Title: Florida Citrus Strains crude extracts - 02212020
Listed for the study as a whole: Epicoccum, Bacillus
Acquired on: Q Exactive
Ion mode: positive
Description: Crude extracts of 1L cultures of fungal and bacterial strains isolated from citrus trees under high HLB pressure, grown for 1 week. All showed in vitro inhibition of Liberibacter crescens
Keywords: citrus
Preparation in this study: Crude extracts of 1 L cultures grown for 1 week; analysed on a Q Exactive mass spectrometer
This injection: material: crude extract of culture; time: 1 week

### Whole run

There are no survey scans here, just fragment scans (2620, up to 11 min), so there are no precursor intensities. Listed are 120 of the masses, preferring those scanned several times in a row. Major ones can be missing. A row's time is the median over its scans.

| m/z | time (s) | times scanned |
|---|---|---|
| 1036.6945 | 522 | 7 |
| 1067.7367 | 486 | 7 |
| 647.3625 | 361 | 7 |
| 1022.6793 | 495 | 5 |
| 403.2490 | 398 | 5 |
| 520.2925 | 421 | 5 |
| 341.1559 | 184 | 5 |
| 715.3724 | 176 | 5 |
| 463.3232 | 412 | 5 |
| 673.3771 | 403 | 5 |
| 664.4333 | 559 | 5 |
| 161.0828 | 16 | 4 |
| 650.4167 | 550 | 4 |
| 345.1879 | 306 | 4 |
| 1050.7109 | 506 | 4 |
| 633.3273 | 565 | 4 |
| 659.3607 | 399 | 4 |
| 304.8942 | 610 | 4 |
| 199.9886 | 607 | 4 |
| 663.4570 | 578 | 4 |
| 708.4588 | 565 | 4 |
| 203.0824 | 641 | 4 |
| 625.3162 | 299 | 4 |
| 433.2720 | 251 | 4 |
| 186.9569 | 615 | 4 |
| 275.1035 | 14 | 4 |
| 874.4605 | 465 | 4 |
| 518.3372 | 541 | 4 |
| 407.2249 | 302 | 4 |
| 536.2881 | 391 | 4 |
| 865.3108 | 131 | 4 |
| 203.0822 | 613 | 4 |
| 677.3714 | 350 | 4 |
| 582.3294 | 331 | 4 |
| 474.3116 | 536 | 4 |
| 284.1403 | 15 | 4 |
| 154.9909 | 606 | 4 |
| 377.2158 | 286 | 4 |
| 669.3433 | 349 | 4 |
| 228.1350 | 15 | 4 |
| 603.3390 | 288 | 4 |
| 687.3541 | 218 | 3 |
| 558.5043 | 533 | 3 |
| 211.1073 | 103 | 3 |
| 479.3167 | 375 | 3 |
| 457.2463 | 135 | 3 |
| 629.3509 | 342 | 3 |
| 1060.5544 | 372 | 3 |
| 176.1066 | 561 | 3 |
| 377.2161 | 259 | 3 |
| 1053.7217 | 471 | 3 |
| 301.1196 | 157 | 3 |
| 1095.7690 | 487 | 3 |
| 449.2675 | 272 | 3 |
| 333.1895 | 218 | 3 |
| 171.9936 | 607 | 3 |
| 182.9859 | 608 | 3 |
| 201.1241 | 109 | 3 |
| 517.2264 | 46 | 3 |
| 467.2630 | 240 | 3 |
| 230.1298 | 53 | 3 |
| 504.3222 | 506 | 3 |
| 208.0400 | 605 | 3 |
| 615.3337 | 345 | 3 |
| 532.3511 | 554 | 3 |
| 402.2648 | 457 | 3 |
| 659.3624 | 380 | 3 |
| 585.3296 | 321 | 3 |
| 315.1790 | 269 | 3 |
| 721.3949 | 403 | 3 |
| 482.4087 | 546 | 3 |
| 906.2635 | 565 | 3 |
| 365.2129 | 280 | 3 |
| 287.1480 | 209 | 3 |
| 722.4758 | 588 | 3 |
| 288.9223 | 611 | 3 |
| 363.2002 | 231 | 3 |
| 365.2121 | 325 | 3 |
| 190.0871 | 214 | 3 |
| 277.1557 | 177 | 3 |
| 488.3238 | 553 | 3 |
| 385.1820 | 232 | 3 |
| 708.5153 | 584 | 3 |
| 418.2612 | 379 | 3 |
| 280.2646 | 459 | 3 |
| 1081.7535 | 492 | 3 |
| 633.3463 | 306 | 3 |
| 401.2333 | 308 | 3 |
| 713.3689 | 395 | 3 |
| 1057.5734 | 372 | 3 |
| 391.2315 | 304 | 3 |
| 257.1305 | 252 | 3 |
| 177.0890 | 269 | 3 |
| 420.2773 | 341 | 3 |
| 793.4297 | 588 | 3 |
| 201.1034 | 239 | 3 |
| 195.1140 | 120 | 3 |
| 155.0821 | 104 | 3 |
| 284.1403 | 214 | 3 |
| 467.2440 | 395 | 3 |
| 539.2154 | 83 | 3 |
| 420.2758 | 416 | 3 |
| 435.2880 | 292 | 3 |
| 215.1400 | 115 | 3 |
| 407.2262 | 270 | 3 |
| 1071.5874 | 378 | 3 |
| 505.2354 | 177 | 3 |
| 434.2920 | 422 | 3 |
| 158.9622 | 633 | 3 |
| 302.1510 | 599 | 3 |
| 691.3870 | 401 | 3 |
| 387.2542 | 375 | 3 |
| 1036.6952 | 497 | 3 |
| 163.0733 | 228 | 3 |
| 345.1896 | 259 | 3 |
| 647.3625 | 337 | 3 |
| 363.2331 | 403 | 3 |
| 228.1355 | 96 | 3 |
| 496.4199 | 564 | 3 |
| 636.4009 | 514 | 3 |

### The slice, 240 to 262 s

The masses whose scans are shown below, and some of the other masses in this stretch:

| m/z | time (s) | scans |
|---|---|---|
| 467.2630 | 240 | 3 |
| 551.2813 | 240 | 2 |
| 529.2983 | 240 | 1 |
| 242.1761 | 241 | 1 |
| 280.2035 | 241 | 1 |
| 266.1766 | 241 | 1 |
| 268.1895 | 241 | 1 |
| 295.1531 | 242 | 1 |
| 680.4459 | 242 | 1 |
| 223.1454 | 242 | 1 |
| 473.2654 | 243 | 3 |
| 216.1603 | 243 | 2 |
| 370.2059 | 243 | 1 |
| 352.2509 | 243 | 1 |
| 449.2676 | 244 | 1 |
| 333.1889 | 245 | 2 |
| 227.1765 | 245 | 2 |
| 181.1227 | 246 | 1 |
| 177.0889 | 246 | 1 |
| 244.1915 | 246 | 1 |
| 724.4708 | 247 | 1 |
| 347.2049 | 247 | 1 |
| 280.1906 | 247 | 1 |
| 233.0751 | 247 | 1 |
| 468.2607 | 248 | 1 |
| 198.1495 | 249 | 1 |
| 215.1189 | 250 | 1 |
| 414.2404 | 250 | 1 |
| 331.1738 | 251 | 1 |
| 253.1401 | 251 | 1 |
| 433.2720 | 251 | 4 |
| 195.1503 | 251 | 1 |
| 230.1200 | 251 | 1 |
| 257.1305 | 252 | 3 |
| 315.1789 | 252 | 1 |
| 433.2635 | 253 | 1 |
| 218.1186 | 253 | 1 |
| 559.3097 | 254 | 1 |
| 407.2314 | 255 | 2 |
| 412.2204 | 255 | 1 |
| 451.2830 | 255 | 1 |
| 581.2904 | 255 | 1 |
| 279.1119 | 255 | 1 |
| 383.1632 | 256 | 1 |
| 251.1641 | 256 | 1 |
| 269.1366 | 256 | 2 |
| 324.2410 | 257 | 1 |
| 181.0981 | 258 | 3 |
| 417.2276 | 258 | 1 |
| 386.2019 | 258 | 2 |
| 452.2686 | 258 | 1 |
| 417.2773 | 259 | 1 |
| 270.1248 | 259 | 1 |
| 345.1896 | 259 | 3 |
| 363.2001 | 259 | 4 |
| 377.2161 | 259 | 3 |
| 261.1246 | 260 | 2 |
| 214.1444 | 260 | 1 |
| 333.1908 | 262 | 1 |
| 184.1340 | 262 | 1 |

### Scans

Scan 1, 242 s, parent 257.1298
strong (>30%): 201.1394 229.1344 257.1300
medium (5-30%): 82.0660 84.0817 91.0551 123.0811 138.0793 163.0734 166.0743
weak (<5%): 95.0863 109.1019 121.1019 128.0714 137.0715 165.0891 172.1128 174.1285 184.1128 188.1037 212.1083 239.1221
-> Composition C15H17N2O2+; not identified further. (p = 0.99).
Peak formulas, by exact mass:
- 82.0660 C5H8N+ (loss of C10H9NO2)
- 84.0817 C5H10N+ (loss of C10H7NO2)
- 91.0551 C7H7+ (loss of C8H10N2O2)
- 123.0811 C8H11O+ (loss of C7H6N2O)
- 137.0715 C7H9N2O+ (loss of C8H8O)
- 138.0793 C7H10N2O+•
- 172.1128 C12H14N+ (loss of C3H3NO2)
- 174.1285 C12H16N+ (loss of C3HNO2)
- 201.1394 C13H17N2+ (loss of C2O2)
- 212.1083 C14H14NO+ (loss of CH3NO)
- 229.1344 C14H17N2O+ (loss of CO)
- 257.1300 C15H17N2O2+ (precursor)

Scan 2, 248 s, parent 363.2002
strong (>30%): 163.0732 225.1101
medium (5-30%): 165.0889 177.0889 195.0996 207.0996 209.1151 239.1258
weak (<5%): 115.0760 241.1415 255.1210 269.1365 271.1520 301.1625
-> Ion C13H27N6O6+, likely [M+H]+ of C13H26N6O6; structure open. (p = 0.94).
Peak formulas, by exact mass:
- 163.0732 C6H7N6+
- 165.0889 C6H9N6+
- 177.0889 C7H9N6+
- 195.0996 C7H11N6O+
- 209.1151 C7H17N2O5+ (loss of C6H10N4O)
- 225.1101 C7H17N2O6+ (loss of C6H10N4)
- 239.1258 C8H19N2O6+ (loss of C5H8N4)
Ranked candidates for C13H26N6O6 [M+H]+:
- COCN(CO)c1nc(N(CO)COC)nc(N(COC)COC)n1: 0.47
- COCN(COC)c1nc(N(CO)CO)nc(N(COC)COC)n1: 0.21
- COCN(CO)c1nc(N(COC)COC)nc(N(CO)C(C)O)n1: 0.03
- not listed: 0.29

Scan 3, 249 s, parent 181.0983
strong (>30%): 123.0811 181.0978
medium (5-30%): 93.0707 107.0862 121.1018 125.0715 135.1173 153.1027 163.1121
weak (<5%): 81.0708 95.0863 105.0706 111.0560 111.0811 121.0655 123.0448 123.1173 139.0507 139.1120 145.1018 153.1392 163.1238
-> Composition C9H13N2O2+; not identified further. (p = 0.93).
Peak formulas, by exact mass:
- 81.0708 C6H9+ (loss of C3H4N2O2)
- 93.0707 C7H9+ (loss of C2H4N2O2)
- 95.0863 C7H11+ (loss of C2H2N2O2)
- 105.0706 C8H9+ (loss of CH4N2O2)
- 107.0862 C8H11+ (loss of CH2N2O2)
- 111.0560 C5H7N2O+ (loss of C4H6O)
- 111.0811 C7H11O+ (loss of C2H2N2O)
- 121.0655 C8H9O+ (loss of CH4N2O)
- 123.0448 C7H7O2+ (loss of C2H6N2)
- 123.0811 C8H11O+ (loss of CH2N2O)
- 125.0715 C6H9N2O+ (loss of C3H4O)
- 139.0507 C6H7N2O2+ (loss of C3H6)
- 153.1027 C8H13N2O+ (loss of CO)
- 181.0978 C9H13N2O2+ (precursor)

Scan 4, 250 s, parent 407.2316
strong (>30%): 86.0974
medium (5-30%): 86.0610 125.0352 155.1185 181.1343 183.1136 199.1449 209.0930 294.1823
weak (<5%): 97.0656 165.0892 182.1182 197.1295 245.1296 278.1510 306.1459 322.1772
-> By mass alone: 155.1185 C8H15N2O+, 125.0352 C5H5N2O2+, 86.0974 C5H12N+, 86.0610 C4H8NO+. Commonly read as 86.0974 (leucine or isoleucine immonium), though other structures fit.

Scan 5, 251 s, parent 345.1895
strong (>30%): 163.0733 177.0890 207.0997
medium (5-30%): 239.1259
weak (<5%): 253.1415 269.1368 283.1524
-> Comes out with scan 2, and the two masses fit one molecule, C13H26N6O6, as [M+H]+ there and [M+H-H2O]+ here. The ion is then C13H25N6O5+.
Peak formulas, by exact mass:
- 163.0733 C6H7N6+
- 177.0890 C7H9N6+
- 239.1259 C9H15N6O2+ (loss of C4H10O3)

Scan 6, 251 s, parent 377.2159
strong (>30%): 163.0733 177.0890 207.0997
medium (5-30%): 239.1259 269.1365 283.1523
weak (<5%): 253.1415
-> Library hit: COCN(CO)c1nc(N(COC)COC)nc(N(COC)COC)n1; C14H28N6O6; [M+H]+. No standard was run, so an isomer is possible.
Peak formulas, by exact mass:
- 163.0733 C6H7N6+
- 177.0890 C7H9N6+
- 207.0997 C8H11N6O+
- 239.1259 C8H19N2O6+ (loss of C6H10N4)
- 253.1415 C9H21N2O6+ (loss of C5H8N4)
- 283.1523 C11H19N6O3+

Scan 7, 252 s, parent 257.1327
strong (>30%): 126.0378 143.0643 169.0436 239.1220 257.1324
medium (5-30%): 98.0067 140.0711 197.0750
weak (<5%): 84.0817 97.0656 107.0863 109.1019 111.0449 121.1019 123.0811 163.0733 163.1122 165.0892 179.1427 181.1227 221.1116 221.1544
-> Ion C12H21N2O2S+, likely [M+H]+ of C12H20N2O2S; structure open. (p = 0.84).
Peak formulas, by exact mass:
- 97.0656 C6H9O+ (loss of C6H12N2OS)
- 98.0067 C4H4NS+ (loss of C8H17NO2)
- 123.0811 C8H11O+ (loss of C4H10N2OS)
- 126.0378 C6H8NS+ (loss of C6H13NO2)
- 140.0711 C7H10NO2+ (loss of C5H11NS)
- 143.0643 C6H11N2S+ (loss of C6H10O2)
- 169.0436 C7H9N2OS+ (loss of C5H12O)
- 197.0750 C9H13N2OS+ (loss of C3H8O)
- 239.1220 C12H19N2OS+ (loss of H2O)
- 257.1324 C12H21N2O2S+ (precursor)

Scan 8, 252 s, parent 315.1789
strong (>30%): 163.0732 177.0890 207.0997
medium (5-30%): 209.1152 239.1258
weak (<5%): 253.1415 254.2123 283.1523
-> Composition C12H23N6O4+; not identified further. Another ion of the same compound would help confirm this.

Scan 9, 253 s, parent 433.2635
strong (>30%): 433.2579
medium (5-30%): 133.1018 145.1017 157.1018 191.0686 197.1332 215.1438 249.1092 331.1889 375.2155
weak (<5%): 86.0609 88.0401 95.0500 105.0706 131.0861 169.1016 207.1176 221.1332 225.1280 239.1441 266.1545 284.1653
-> By mass alone: 169.1016 C13H13+, 157.1018 C12H13+, 145.1017 C11H13+, 133.1018 C10H13+, 131.0861 C10H11+, 105.0706 C8H9+, 95.0500 C6H7O+, 88.0401 C3H6NO2+, 86.0609 C4H8NO+.

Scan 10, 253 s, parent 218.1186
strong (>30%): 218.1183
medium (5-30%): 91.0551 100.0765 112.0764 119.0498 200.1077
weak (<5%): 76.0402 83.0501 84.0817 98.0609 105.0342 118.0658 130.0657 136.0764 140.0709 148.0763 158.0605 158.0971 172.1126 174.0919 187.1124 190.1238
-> Composition C13H16NO2+; not identified further. (p = 1.00).
Peak formulas, by exact mass:
- 76.0402 C2H6NO2+ (loss of C11H10)
- 83.0501 C5H7O+ (loss of C8H9NO)
- 84.0817 C5H10N+ (loss of C8H6O2)
- 91.0551 C7H7+ (loss of C6H9NO2)
- 98.0609 C5H8NO+ (loss of C8H8O)
- 100.0765 C5H10NO+ (loss of C8H6O)
- 105.0342 C7H5O+ (loss of C6H11NO)
- 112.0764 C6H10NO+ (loss of C7H6O)
- 118.0658 C8H8N+ (loss of C5H8O2)
- 119.0498 C8H7O+ (loss of C5H9NO)
- 130.0657 C9H8N+ (loss of C4H8O2)
- 136.0764 C8H10NO+ (loss of C5H6O)
- 140.0709 C7H10NO2+ (loss of C6H6)
- 148.0763 C9H10NO+ (loss of C4H6O)
- 158.0605 C10H8NO+ (loss of C3H8O)
- 158.0971 C11H12N+ (loss of C2H4O2)
- 172.1126 C12H14N+ (loss of CH2O2)
- 174.0919 C11H12NO+ (loss of C2H4O)
- 190.1238 C12H16NO+ (loss of CO)
- 200.1077 C13H14NO+ (loss of H2O)
- 218.1183 C13H16NO2+ (precursor)

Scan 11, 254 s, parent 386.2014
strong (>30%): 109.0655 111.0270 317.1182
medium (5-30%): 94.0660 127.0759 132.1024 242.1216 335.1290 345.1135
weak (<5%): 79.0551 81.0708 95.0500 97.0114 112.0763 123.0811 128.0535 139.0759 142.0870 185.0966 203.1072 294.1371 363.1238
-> By mass alone: 132.1024 C6H14NO2+, 127.0759 C7H11O2+, 109.0655 C7H9O+, 94.0660 C6H8N+.

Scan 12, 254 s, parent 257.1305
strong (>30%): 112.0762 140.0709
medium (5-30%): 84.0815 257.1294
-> Composition C15H17N2O2+; not identified further. (p = 1.00).
Peak formulas, by exact mass:
- 84.0815 C5H10N+ (loss of C10H7NO2)
- 112.0762 C6H10NO+ (loss of C9H7NO)
- 140.0709 C7H10NO2+ (loss of C8H7N)
- 257.1294 C15H17N2O2+ (precursor)

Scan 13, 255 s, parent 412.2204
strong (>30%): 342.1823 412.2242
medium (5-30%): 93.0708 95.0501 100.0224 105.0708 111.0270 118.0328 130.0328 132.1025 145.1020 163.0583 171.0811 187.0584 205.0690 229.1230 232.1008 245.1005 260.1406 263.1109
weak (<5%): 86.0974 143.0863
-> By mass alone: 145.1020 C11H13+, 143.0863 C11H11+, 132.1025 C6H14NO2+, 105.0708 C8H9+, 95.0501 C6H7O+, 93.0708 C7H9+, 86.0974 C5H12N+.

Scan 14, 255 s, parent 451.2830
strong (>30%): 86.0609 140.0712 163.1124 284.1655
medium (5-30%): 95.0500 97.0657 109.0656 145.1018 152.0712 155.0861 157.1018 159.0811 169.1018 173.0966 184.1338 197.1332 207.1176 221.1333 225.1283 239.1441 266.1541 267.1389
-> By mass alone: 169.1018 C13H13+, 163.1124 C11H15O+, 157.1018 C12H13+, 155.0861 C12H11+, 152.0712 C8H10NO2+, 145.1018 C11H13+, 140.0712 C7H10NO2+, 109.0656 C7H9O+, 97.0657 C6H9O+, 95.0500 C6H7O+, 86.0609 C4H8NO+.

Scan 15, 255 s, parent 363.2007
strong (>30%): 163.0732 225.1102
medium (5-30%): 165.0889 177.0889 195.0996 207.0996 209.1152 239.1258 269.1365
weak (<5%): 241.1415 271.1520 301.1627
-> Composition C13H27N6O6+; not identified further. (p = 0.95). Class: Organonitrogen compounds.
Peak formulas, by exact mass:
- 163.0732 C6H7N6+
- 165.0889 C6H9N6+
- 177.0889 C7H9N6+
- 195.0996 C7H11N6O+
- 225.1102 C7H17N2O6+ (loss of C6H10N4)
- 239.1258 C8H19N2O6+ (loss of C5H8N4)
- 269.1365 C10H17N6O3+
- 271.1520 C10H19N6O3+ (loss of C3H8O3)
- 301.1627 C11H21N6O4+ (loss of C2H6O2)

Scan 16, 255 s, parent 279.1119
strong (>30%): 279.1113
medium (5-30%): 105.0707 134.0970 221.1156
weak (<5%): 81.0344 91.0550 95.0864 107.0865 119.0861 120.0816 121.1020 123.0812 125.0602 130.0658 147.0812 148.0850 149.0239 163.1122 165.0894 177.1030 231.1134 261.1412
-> Elutes with scan 7, and together they fit one molecule, C12H20N2O2S, as [M+H]+ there and [M+Na]+ here. From this scan alone: Composition C15H16N2NaO2+; not identified further. Another ion of the same compound would help confirm this.

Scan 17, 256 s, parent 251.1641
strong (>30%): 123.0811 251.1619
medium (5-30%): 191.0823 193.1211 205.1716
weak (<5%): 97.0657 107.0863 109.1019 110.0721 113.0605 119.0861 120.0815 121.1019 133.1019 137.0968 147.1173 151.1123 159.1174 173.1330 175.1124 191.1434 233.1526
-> By mass alone: 173.1330 C13H17+, 123.0811 C8H11O+, 121.1019 C9H13+, 113.0605 C6H9O2+, 110.0721 C5H8N3+. Tentative formulas, best first: C15H23O3+, score 0.49.

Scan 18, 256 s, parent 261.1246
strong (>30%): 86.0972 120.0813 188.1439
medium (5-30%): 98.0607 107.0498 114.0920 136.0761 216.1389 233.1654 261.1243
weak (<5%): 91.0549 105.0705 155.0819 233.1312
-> Tentatively cyclo(tyrosyl-prolyl), O=C1NC(Cc2ccc(O)cc2)C(=O)N2CCCC12 or a related isomer (C14H16N2O3, [M+H]+). (p = 0.66).
Peak formulas, by exact mass:
- 86.0972 C5H12N+ (loss of C9H5NO3)
- 98.0607 C5H8NO+ (loss of C9H9NO2)
- 107.0498 C7H7O+ (loss of C7H10N2O2)
- 114.0920 C6H12NO+ (loss of C8H5NO2)
- 120.0813 C8H10N+ (loss of C6H7NO3)
- 136.0761 C8H10NO+ (loss of C6H7NO2)
- 155.0819 C7H11N2O2+ (loss of C7H6O)
- 261.1243 C14H17N2O3+ (precursor)

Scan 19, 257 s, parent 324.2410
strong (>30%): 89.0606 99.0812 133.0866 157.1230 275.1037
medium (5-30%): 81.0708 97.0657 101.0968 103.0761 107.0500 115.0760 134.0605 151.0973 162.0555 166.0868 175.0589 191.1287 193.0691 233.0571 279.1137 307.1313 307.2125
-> By mass alone: 115.0760 C6H11O2+, 107.0500 C7H7O+, 103.0761 C5H11O2+, 101.0968 C6H13O+, 99.0812 C6H11O+, 97.0657 C6H9O+, 89.0606 C4H9O2+, 81.0708 C6H9+. Commonly read as 89.0606 (polyethylene glycol unit), though other structures fit.

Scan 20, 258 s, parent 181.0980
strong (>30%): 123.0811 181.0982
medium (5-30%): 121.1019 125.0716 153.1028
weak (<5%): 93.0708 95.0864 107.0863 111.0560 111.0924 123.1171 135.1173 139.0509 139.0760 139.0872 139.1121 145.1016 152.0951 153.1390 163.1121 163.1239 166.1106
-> Composition C9H13N2O2+; not identified further. (p = 0.93).
Peak formulas, by exact mass:
- 93.0708 C7H9+ (loss of C2H4N2O2)
- 95.0864 C7H11+ (loss of C2H2N2O2)
- 107.0863 C8H11+ (loss of CH2N2O2)
- 111.0924 C6H11N2+ (loss of C3H2O2)
- 123.0811 C8H11O+ (loss of CH2N2O)
- 125.0716 C6H9N2O+ (loss of C3H4O)
- 139.0509 C6H7N2O2+ (loss of C3H6)
- 139.0872 C7H11N2O+ (loss of C2H2O)
- 153.1028 C8H13N2O+ (loss of CO)
- 181.0982 C9H13N2O2+ (precursor)

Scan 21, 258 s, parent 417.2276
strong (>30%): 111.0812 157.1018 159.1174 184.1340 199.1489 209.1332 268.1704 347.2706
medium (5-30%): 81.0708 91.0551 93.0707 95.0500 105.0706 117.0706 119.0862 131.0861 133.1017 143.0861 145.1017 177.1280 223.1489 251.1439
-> By mass alone: 159.1174 C12H15+, 157.1018 C12H13+, 145.1017 C11H13+, 143.0861 C11H11+, 133.1017 C10H13+, 131.0861 C10H11+, 119.0862 C9H11+, 117.0706 C9H9+, 111.0812 C7H11O+, 105.0706 C8H9+, 95.0500 C6H7O+, 93.0707 C7H9+, 91.0551 C7H7+, 81.0708 C6H9+. Commonly read as 91.0551 (benzyl or tropylium), though other structures fit.

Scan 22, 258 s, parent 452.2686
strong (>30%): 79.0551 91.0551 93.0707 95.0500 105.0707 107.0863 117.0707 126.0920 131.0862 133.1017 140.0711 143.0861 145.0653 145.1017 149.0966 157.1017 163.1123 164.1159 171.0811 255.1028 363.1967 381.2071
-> By mass alone: 163.1123 C11H15O+, 157.1017 C12H13+, 149.0966 C10H13O+, 145.1017 C11H13+, 143.0861 C11H11+, 140.0711 C7H10NO2+, 133.1017 C10H13+, 131.0862 C10H11+, 126.0920 C7H12NO+, 117.0707 C9H9+, 107.0863 C8H11+, 105.0707 C8H9+, 95.0500 C6H7O+, 93.0707 C7H9+, 91.0551 C7H7+, 79.0551 C6H7+. Commonly read as 91.0551 (benzyl or tropylium), though other structures fit.

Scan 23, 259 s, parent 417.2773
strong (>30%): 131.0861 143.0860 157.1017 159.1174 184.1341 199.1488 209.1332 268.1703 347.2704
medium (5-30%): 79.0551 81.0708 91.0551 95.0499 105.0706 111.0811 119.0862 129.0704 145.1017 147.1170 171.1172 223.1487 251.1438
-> Tentative formulas, best first: C24H37N2O4+, score 0.69. If right, neutral C24H36N2O4, [M+H]+. Assuming C24H37N2O4+: fragments: 347.2704 C21H35N2O2+, 268.1703 C18H22NO+, 223.1487 C17H19+, 209.1332 C16H17+, 199.1488 C15H19+, 184.1341 C10H18NO2+, 171.1172 C13H15+, 159.1174 C12H15+, 157.1017 C12H13+, 147.1170 C11H15+, 145.1017 C11H13+, 143.0860 C11H11+, 131.0861 C10H11+, 129.0704 C10H9+, 119.0862 C9H11+, 111.0811 C7H11O+, 105.0706 C8H9+, 95.0499 C6H7O+, 91.0551 C7H7+, 81.0708 C6H9+, 79.0551 C6H7+.

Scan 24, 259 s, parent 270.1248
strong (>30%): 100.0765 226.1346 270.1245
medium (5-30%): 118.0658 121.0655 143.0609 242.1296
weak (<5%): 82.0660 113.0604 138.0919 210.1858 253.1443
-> Composition C15H16N3O2+; not identified further. (p = 0.98).
Peak formulas, by exact mass:
- 82.0660 C5H8N+ (loss of C10H8N2O2)
- 100.0765 C5H10NO+ (loss of C10H6N2O)
- 113.0604 C6H9O2+ (loss of C9H7N3)
- 118.0658 C8H8N+ (loss of C7H8N2O2)
- 121.0655 C8H9O+ (loss of C7H7N3O)
- 143.0609 C9H7N2+ (loss of C6H9NO2)
- 226.1346 C14H16N3+ (loss of CO2)
- 242.1296 C14H16N3O+ (loss of CO)
- 270.1245 C15H16N3O2+ (precursor)

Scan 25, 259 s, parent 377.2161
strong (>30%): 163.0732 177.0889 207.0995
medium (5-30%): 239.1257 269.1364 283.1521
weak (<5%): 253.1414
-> [M+H]+ of C14H28N6O6; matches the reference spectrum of COCN(CO)c1nc(N(COC)COC)nc(N(COC)COC)n1. Stereochemistry is not determined.
Peak formulas, by exact mass:
- 163.0732 C6H7N6+
- 177.0889 C7H9N6+
- 207.0995 C8H11N6O+
- 239.1257 C8H19N2O6+ (loss of C6H10N4)
- 253.1414 C9H21N2O6+ (loss of C5H8N4)
- 283.1521 C11H19N6O3+

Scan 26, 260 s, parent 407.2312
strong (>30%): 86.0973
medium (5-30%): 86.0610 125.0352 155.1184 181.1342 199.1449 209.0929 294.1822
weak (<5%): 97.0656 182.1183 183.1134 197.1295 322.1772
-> By mass alone: 155.1184 C8H15N2O+, 125.0352 C5H5N2O2+, 86.0973 C5H12N+, 86.0610 C4H8NO+. Commonly read as 86.0973 (leucine or isoleucine immonium), though other structures fit.

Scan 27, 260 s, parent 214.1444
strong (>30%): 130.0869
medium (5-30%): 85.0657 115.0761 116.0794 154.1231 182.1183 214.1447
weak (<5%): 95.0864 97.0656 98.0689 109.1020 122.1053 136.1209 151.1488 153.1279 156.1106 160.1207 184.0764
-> Ion C11H20NO3+, likely [M+H]+ of C11H19NO3; structure open. (p = 0.83).
Peak formulas, by exact mass:
- 85.0657 C5H9O+ (loss of C6H11NO2)
- 115.0761 C6H11O2+ (loss of C5H9NO)
- 130.0869 C6H12NO2+ (loss of C5H8O)
- 153.1279 C10H17O+ (loss of CH3NO2)
- 154.1231 C9H16NO+ (loss of C2H4O2)
- 182.1183 C10H16NO2+ (loss of CH4O)
- 214.1447 C11H20NO3+ (precursor)

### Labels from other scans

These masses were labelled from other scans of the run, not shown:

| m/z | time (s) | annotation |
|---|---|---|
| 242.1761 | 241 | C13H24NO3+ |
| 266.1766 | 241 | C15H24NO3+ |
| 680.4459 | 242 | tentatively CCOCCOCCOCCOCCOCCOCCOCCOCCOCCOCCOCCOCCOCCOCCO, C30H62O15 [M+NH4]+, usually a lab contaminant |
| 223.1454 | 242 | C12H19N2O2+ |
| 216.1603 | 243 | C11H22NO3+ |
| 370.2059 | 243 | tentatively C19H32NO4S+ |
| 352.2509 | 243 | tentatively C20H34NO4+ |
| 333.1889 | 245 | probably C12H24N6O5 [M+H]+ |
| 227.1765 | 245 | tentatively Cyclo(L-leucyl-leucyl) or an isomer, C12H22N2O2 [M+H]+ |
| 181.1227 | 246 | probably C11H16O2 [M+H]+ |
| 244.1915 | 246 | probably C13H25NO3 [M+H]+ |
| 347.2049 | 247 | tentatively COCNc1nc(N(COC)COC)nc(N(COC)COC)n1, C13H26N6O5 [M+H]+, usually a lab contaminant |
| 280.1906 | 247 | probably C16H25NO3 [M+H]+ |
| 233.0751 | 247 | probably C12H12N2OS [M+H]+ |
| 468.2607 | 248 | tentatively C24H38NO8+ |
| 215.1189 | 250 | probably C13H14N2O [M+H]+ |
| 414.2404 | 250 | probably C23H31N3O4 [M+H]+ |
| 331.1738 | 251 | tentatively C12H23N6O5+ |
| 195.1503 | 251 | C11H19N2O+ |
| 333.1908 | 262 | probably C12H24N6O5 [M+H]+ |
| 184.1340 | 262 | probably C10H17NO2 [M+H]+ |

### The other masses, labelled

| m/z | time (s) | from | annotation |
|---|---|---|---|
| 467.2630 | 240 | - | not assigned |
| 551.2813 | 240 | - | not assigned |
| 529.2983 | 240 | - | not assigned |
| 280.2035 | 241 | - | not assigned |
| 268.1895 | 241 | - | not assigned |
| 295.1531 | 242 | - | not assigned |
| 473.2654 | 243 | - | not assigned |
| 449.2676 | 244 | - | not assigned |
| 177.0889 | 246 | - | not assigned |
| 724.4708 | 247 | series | probably an ethoxylated polymer, in a series with steps of C2H4O |
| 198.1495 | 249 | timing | probably [M+NH4]+ of the molecule that gives 181.1227 (C11H16O2) |
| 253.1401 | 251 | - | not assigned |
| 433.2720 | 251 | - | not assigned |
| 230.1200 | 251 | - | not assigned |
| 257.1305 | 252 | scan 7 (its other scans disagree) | probably C12H20N2O2S [M+H]+ |
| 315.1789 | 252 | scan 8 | probably C12H23N6O4+ |
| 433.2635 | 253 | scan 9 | not assigned |
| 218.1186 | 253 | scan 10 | C13H16NO2+ |
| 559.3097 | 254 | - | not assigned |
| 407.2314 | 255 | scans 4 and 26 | not assigned |
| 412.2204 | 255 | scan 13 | not assigned |
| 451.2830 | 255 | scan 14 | not assigned |
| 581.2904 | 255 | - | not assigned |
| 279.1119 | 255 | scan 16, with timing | probably C15H16N2NaO2+, though it may just be [M+Na]+ of the molecule that gives 257.1305 (C12H20N2O2S) |
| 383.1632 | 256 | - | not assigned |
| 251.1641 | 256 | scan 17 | not assigned |
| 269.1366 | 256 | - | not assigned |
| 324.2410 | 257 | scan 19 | not assigned |
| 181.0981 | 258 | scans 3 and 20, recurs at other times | C9H13N2O2+ (perhaps background, or a peak's tail) |
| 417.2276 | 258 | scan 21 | not assigned |
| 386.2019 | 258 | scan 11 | not assigned |
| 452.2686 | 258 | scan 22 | not assigned |
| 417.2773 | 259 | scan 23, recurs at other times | not assigned (perhaps background, or a peak's tail) |
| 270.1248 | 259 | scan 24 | C15H16N3O2+ |
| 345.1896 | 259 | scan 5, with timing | probably [M+H-H2O]+ of the molecule that gives 363.2001 (C13H26N6O6) |
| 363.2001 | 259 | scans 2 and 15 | probably C13H26N6O6 [M+H]+ |
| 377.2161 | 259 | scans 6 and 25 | putatively COCN(CO)c1nc(N(COC)COC)nc(N(COC)COC)n1, C14H28N6O6 [M+H]+, usually a lab contaminant |
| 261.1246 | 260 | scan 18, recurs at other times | tentatively cyclo(tyrosyl-prolyl) or an isomer, C14H16N2O3 [M+H]+ (perhaps background, or a peak's tail) |
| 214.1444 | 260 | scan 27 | probably C11H19NO3 [M+H]+ |

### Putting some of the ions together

- At 246 s, 2 masses probably come from one molecule, C11H16O2: 181.1227 [M+H]+ and 198.1495 [M+NH4]+.
- At 259 s, 2 masses probably come from one molecule, C13H26N6O6: 363.2001 [M+H]+ and 345.1896 [M+H-H2O]+.